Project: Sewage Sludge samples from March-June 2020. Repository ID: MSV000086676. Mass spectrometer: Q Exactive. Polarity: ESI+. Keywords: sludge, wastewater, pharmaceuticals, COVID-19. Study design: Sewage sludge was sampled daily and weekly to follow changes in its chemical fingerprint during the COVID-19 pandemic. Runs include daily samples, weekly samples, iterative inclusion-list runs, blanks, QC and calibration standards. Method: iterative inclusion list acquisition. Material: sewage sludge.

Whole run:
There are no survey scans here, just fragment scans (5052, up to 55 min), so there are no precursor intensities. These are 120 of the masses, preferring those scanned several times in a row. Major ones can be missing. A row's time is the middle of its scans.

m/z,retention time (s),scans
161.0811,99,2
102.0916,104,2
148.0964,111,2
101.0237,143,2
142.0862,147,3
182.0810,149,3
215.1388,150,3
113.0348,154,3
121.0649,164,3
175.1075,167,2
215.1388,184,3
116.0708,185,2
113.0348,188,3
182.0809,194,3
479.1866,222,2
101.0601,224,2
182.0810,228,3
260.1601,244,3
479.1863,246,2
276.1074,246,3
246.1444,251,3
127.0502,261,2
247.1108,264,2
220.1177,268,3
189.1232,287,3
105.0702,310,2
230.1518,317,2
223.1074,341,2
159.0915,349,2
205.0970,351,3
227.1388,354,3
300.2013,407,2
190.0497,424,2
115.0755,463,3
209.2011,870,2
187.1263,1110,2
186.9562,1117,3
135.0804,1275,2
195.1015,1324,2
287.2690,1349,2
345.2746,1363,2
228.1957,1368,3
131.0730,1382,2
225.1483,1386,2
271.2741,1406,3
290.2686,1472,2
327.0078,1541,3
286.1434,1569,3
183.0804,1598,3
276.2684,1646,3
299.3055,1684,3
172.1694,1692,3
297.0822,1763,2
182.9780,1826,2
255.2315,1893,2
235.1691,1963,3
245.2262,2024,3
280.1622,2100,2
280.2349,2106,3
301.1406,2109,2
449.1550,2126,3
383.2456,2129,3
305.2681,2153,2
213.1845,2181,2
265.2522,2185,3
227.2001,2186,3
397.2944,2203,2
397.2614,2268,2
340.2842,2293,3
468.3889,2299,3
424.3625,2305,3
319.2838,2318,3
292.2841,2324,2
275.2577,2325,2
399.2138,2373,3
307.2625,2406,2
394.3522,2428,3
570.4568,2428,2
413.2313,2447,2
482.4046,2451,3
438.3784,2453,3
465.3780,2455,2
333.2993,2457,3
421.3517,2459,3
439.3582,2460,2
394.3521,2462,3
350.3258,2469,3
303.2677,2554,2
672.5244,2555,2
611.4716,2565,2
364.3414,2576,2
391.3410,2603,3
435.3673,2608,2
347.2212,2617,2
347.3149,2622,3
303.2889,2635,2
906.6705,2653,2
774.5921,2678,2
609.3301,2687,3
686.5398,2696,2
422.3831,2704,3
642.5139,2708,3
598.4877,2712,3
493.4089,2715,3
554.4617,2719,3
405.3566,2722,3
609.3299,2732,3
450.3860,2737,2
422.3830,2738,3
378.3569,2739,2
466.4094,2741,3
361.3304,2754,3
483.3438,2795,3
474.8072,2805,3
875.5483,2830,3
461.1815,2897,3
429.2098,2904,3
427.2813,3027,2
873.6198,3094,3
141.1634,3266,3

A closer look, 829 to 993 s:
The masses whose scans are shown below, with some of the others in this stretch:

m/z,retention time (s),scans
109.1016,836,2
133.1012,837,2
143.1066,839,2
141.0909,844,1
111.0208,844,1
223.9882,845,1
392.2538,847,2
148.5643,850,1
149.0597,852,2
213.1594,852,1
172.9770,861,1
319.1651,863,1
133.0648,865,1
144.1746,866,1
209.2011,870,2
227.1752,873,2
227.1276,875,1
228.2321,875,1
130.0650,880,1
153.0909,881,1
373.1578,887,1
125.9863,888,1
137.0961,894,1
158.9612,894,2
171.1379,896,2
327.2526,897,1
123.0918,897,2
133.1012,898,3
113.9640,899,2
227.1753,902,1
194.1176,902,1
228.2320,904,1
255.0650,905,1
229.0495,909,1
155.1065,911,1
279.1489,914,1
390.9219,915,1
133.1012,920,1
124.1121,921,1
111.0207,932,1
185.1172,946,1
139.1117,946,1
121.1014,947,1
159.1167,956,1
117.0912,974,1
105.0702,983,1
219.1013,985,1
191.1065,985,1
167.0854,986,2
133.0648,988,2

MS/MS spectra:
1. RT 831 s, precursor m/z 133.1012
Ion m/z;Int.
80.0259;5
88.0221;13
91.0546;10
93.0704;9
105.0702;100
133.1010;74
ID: Composition C10H13+; not identified further.
Fragment ions:
  133.1010 precursor
  105.0702 C8H9+
  93.0704 C7H9+
  91.0546 C7H7+

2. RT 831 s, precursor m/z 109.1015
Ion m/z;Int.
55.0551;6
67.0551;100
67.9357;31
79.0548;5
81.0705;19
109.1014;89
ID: Composition C8H13+; not identified further.
Fragment ions:
  109.1014 precursor
  81.0705 C6H9+
  79.0548 C6H7+
  67.0551 C5H7+
  55.0551 C4H7+

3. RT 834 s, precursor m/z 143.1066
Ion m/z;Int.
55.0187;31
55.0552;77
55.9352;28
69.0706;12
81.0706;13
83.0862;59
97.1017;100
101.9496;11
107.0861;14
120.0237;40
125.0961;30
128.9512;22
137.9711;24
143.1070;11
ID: [M+H]+ of C8H14O2; best candidate, uncertain: gamma-Octanolactone, CCCCC1CCC(=O)O1. Class: Lactones.
Fragment ions:
  143.1070 precursor
  125.0961 C8H13O+
  107.0861 C8H11+
  97.1017 C7H13+
  83.0862 C6H11+
  81.0706 C6H9+
  69.0706 C5H9+
  55.0552 C4H7+
  55.0187 C3H3O+
Possible structures for C8H14O2 [M+H]+ (probability):
  gamma-Octanolactone, CCCCC1CCC(=O)O1 0.51
  CCCC1CCCC(=O)O1 0.17
  not listed 0.32

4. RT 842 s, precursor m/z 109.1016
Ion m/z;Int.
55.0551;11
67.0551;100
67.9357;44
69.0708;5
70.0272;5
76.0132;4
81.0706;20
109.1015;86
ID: Composition C8H13+; not identified further.
Fragment ions:
  109.1015 precursor
  81.0706 C6H9+
  69.0708 C5H9+
  67.0551 C5H7+
  55.0551 C4H7+

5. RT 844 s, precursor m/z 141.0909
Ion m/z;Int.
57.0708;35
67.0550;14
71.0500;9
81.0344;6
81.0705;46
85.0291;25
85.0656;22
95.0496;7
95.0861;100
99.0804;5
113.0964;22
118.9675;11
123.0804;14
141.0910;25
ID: Composition C8H13O2+; not identified further.
Fragment ions:
  141.0910 precursor
  123.0804 C8H11O+
  113.0964 C7H13O+
  99.0804 C6H11O+
  95.0861 C7H11+
  95.0496 C6H7O+
  85.0656 C5H9O+
  85.0291 C4H5O2+
  81.0705 C6H9+
  81.0344 C5H5O+
  71.0500 C4H7O+
  67.0550 C5H7+
  57.0708 C4H9+
Possible structures for C8H14O3 [M+H-H2O]+ (probability):
  4-keto-n-caprylic acid, CCCCC(=O)CCC(=O)O 0.32
  not listed 0.68

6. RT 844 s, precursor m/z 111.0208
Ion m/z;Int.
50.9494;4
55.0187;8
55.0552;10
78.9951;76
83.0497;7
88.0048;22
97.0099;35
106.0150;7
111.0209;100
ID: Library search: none. No formula scored well. Losses from the precursor: CH4O to 78.9951.

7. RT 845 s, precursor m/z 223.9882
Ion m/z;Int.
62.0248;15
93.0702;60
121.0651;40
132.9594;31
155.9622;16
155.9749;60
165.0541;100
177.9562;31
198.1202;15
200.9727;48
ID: Reads as inorganic or metal-containing ion. A better scan would help confirm this.

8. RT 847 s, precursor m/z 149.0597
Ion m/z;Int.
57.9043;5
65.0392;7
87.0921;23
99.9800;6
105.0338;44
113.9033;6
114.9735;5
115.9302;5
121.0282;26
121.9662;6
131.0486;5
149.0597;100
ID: Ion C9H9O2+, likely [M+H]+ of C9H8O2; structure open.
Fragment ions:
  149.0597 precursor
  131.0486 C9H7O+
  121.0282 C7H5O2+
  105.0338 C7H5O+
  65.0392 C5H5+
Possible structures for C9H8O2 [M+H]+ (probability):
  Cinnamic acid, O=C(O)C=Cc1ccccc1 0.48
  Vinyl benzoate, C=COC(=O)c1ccccc1 0.06
  not listed 0.46

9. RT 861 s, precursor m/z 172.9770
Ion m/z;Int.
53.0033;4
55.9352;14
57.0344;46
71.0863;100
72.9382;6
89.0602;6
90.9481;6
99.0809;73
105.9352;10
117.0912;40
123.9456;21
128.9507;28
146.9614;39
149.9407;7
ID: Reads as inorganic or metal-containing ion. A better scan would help confirm this.

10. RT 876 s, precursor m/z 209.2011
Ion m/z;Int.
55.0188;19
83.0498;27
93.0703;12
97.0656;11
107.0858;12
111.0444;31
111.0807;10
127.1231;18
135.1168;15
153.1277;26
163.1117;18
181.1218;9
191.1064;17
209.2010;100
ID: Ion formula probably C13H25N2+. A better scan would help confirm this.

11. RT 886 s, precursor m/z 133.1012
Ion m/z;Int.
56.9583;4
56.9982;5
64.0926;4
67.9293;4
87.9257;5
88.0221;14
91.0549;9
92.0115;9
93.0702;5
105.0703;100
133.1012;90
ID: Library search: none. Tentative formulas, best first: C10H13+ 0.68. If C10H13+: fragments: 105.0703 C8H9+, 93.0702 C7H9+, 91.0549 C7H7+. Losses from the precursor: C2H4 to 105.0703.

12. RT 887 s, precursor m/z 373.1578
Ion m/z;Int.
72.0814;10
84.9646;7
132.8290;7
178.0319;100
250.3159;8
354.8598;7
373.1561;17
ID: Likely Desacetyldiltiazem, COc1ccc(C2Sc3ccccc3N(CCN(C)C)C(=O)C2O)cc1 (C20H24N2O3S, [M+H]+).
Fragment ions:
  373.1561 precursor
  178.0319 C9H8NOS+
  72.0814 C4H10N+ (*CCN(C)C)
Possible structures for C20H24N2O3S [M+H]+ (probability):
  Desacetyldiltiazem, COc1ccc(C2Sc3ccccc3N(CCN(C)C)C(=O)C2O)cc1 0.79
  not listed 0.21

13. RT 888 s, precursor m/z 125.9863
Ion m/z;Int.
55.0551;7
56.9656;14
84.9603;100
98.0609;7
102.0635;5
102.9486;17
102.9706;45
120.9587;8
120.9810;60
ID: Reads as inorganic or metal-containing ion.

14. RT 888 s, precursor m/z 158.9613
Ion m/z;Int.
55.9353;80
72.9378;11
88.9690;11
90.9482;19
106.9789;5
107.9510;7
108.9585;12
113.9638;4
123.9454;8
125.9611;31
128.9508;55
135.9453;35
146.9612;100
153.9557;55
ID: Reads as inorganic or metal-containing ion.

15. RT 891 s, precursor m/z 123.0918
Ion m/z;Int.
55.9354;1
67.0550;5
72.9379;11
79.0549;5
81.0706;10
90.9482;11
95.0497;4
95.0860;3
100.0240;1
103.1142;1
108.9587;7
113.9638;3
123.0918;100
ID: Ion formula probably C7H11N2+. The call may need more than this one scan.

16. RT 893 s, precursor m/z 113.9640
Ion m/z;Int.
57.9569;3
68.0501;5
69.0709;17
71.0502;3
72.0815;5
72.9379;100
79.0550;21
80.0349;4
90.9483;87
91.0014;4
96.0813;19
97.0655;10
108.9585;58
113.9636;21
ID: Probably not a sample metabolite as such: iron adduct ion, FeC2H4NO+.

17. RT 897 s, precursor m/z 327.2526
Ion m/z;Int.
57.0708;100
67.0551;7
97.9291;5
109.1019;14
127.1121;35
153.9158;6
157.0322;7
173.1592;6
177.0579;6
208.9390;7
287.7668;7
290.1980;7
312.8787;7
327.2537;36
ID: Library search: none. No formula scored well. Low-mass fragments fit 127.1121 C8H15O+, 109.1019 C8H13+.

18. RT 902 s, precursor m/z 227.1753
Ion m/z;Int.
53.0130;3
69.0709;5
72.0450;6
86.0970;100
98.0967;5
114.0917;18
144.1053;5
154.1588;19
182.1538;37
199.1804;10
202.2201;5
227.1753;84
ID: Tentatively Cyclo(L-leucyl-leucyl), CC(C)CC1NC(=O)C(CC(C)C)NC1=O or a related isomer (C12H22N2O2, [M+H]+). Class: Carboxylic acids and derivatives.
Fragment ions:
  227.1753 precursor
  199.1804 C11H23N2O+
  182.1538 C11H20NO+
  154.1588 C10H20N+
  114.0917 C6H12NO+
  98.0967 C6H12N+
  86.0970 C5H12N+
  72.0450 C3H6NO+
  69.0709 C5H9+

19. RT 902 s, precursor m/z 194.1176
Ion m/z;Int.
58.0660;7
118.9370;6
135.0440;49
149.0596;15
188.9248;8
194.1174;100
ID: Ion C11H16NO2+, likely [M+H]+ of C11H15NO2; structure open.
Fragment ions:
  194.1174 precursor
  149.0596 C9H9O2+
  135.0440 C8H7O2+
  58.0660 C3H8N+

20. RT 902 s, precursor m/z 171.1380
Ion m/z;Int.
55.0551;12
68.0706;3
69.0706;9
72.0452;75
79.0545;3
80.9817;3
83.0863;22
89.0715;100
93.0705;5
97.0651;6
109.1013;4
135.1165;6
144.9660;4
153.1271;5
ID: Ion C10H19O2+, likely [M+H]+ of C10H18O2; structure open.

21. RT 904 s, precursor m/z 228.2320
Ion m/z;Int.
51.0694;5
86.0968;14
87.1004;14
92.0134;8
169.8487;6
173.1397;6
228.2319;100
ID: Ion formula probably C14H30NO+. A better scan would help confirm this.

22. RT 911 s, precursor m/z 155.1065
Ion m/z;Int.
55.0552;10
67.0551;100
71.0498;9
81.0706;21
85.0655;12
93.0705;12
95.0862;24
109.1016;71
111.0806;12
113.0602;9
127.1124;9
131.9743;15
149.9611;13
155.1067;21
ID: Ion C9H15O2+, likely [M+H]+ of C9H14O2; structure open.
Fragment ions:
  155.1067 precursor
  127.1124 C8H15O+
  113.0602 C6H9O2+
  111.0806 C7H11O+
  109.1016 C8H13+
  95.0862 C7H11+
  93.0705 C7H9+
  85.0655 C5H9O+
  81.0706 C6H9+
  71.0498 C4H7O+
  67.0551 C5H7+
  55.0552 C4H7+

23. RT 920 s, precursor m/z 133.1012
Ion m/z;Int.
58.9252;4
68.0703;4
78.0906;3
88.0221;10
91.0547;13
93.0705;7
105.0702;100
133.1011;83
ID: Composition C10H13+; not identified further.
Fragment ions:
  133.1011 precursor
  105.0702 C8H9+
  93.0705 C7H9+
  91.0547 C7H7+

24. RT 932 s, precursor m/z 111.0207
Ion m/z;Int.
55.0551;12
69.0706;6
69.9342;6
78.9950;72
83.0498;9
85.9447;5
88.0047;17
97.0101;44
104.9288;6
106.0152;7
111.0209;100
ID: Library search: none. No formula scored well. Losses from the precursor: CH4O to 78.9950.

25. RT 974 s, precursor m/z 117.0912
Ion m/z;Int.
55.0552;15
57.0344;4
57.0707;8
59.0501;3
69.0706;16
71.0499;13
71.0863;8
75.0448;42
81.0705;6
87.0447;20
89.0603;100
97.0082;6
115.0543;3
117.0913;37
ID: Ion C6H13O2+, likely [M+H]+ of C6H12O2; structure open. Class: Fatty Acyls.
Fragment ions:
  117.0913 precursor
  89.0603 C4H9O2+
  87.0447 C4H7O2+
  81.0705 C6H9+
  75.0448 C3H7O2+
  71.0863 C5H11+
  71.0499 C4H7O+
  69.0706 C5H9+
  57.0707 C4H9+
  55.0552 C4H7+
Possible structures for C6H12O2 [M+H]+ (probability):
  hexanoate, CCCCCC(=O)O 0.57
  4-Methylvaleric acid, CC(C)CCC(=O)O 0.10
  2-Methylvaleric Acid, CCCC(C)C(=O)O 0.05
  CCC(C)CC(=O)O 0.04
  not listed 0.24

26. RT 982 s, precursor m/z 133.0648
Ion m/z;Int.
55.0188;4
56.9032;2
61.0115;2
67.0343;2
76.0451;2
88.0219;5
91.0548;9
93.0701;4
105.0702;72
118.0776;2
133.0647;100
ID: Composition C9H9O+; not identified further.
Fragment ions:
  133.0647 precursor
  105.0702 C8H9+
  91.0548 C7H7+
  55.0188 C3H3O+

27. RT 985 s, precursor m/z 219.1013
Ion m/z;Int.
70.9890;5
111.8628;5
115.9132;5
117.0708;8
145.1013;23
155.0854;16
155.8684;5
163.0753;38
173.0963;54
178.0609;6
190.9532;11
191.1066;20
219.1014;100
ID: Composition C13H15O3+; not identified further. Class: Phenylpropanoic acids.
Fragment ions:
  219.1014 precursor
  191.1066 C12H15O2+
  173.0963 C12H13O+
  163.0753 C10H11O2+
  155.0854 C12H11+
  145.1013 C11H13+
  117.0708 C9H9+

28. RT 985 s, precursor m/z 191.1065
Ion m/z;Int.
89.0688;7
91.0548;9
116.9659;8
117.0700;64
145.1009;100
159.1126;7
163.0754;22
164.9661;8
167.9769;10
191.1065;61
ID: Composition C12H15O2+; not identified further. Possibly formed in the source.
Fragment ions:
  191.1065 precursor
  163.0754 C10H11O2+
  145.1009 C11H13+
  117.0700 C9H9+
  91.0548 C7H7+

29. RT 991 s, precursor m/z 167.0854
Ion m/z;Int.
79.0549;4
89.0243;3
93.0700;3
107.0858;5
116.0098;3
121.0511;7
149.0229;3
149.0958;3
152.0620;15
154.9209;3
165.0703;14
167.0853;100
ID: Composition C13H11+; not identified further.

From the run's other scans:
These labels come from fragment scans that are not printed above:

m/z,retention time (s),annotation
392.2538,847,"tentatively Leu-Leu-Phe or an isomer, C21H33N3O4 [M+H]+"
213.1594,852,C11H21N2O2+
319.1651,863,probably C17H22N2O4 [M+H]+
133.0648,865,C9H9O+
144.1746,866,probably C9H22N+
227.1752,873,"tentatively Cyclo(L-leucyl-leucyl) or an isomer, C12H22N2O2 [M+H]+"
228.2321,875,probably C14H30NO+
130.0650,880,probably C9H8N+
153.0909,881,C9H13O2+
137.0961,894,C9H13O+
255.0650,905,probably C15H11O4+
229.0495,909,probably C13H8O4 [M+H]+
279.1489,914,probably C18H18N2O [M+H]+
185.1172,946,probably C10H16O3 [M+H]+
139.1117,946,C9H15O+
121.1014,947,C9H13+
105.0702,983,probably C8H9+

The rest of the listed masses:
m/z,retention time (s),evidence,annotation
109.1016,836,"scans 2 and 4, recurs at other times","C8H13+ (perhaps background, or a peak's tail)"
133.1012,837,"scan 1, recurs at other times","C10H13+ (perhaps background, or a peak's tail)"
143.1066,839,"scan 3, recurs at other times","tentatively gamma-Octanolactone, C8H14O2 [M+H]+ (perhaps background, or a peak's tail)"
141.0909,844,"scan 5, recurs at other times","C8H13O2+ (perhaps background, or a peak's tail)"
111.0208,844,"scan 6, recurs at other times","no label (perhaps background, or a peak's tail)"
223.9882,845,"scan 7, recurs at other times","probably an inorganic or metal-containing ion (perhaps background, or a peak's tail)"
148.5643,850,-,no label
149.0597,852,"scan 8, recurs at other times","probably C9H8O2 [M+H]+ (perhaps background, or a peak's tail)"
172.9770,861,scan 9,probably an inorganic or metal-containing ion
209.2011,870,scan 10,tentatively C13H25N2+
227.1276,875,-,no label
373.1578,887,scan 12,"likely Desacetyldiltiazem, C20H24N2O3S [M+H]+"
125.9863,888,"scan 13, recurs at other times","probably an inorganic or metal-containing ion (perhaps background, or a peak's tail)"
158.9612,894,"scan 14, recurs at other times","probably an inorganic or metal-containing ion (perhaps background, or a peak's tail)"
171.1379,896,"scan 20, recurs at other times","probably C10H18O2 [M+H]+ (perhaps background, or a peak's tail)"
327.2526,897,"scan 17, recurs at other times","no label (perhaps background, or a peak's tail)"
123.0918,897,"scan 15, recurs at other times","tentatively C7H11N2+ (perhaps background, or a peak's tail)"
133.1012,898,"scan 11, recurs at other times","no label (perhaps background, or a peak's tail)"
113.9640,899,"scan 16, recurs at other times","probably an iron adduct ion (perhaps background, or a peak's tail)"
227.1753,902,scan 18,"tentatively Cyclo(L-leucyl-leucyl) or an isomer, C12H22N2O2 [M+H]+"
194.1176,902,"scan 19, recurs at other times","probably C11H15NO2 [M+H]+ (perhaps background, or a peak's tail)"
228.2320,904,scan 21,tentatively C14H30NO+
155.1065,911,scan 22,probably C9H14O2 [M+H]+
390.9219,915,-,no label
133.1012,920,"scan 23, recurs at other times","C10H13+ (perhaps background, or a peak's tail)"
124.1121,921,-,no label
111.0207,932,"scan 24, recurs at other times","no label (perhaps background, or a peak's tail)"
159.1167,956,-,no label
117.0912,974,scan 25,probably C6H12O2 [M+H]+
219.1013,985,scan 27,C13H15O3+
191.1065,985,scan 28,C12H15O2+
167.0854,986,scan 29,probably C13H11+
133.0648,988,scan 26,C9H9O+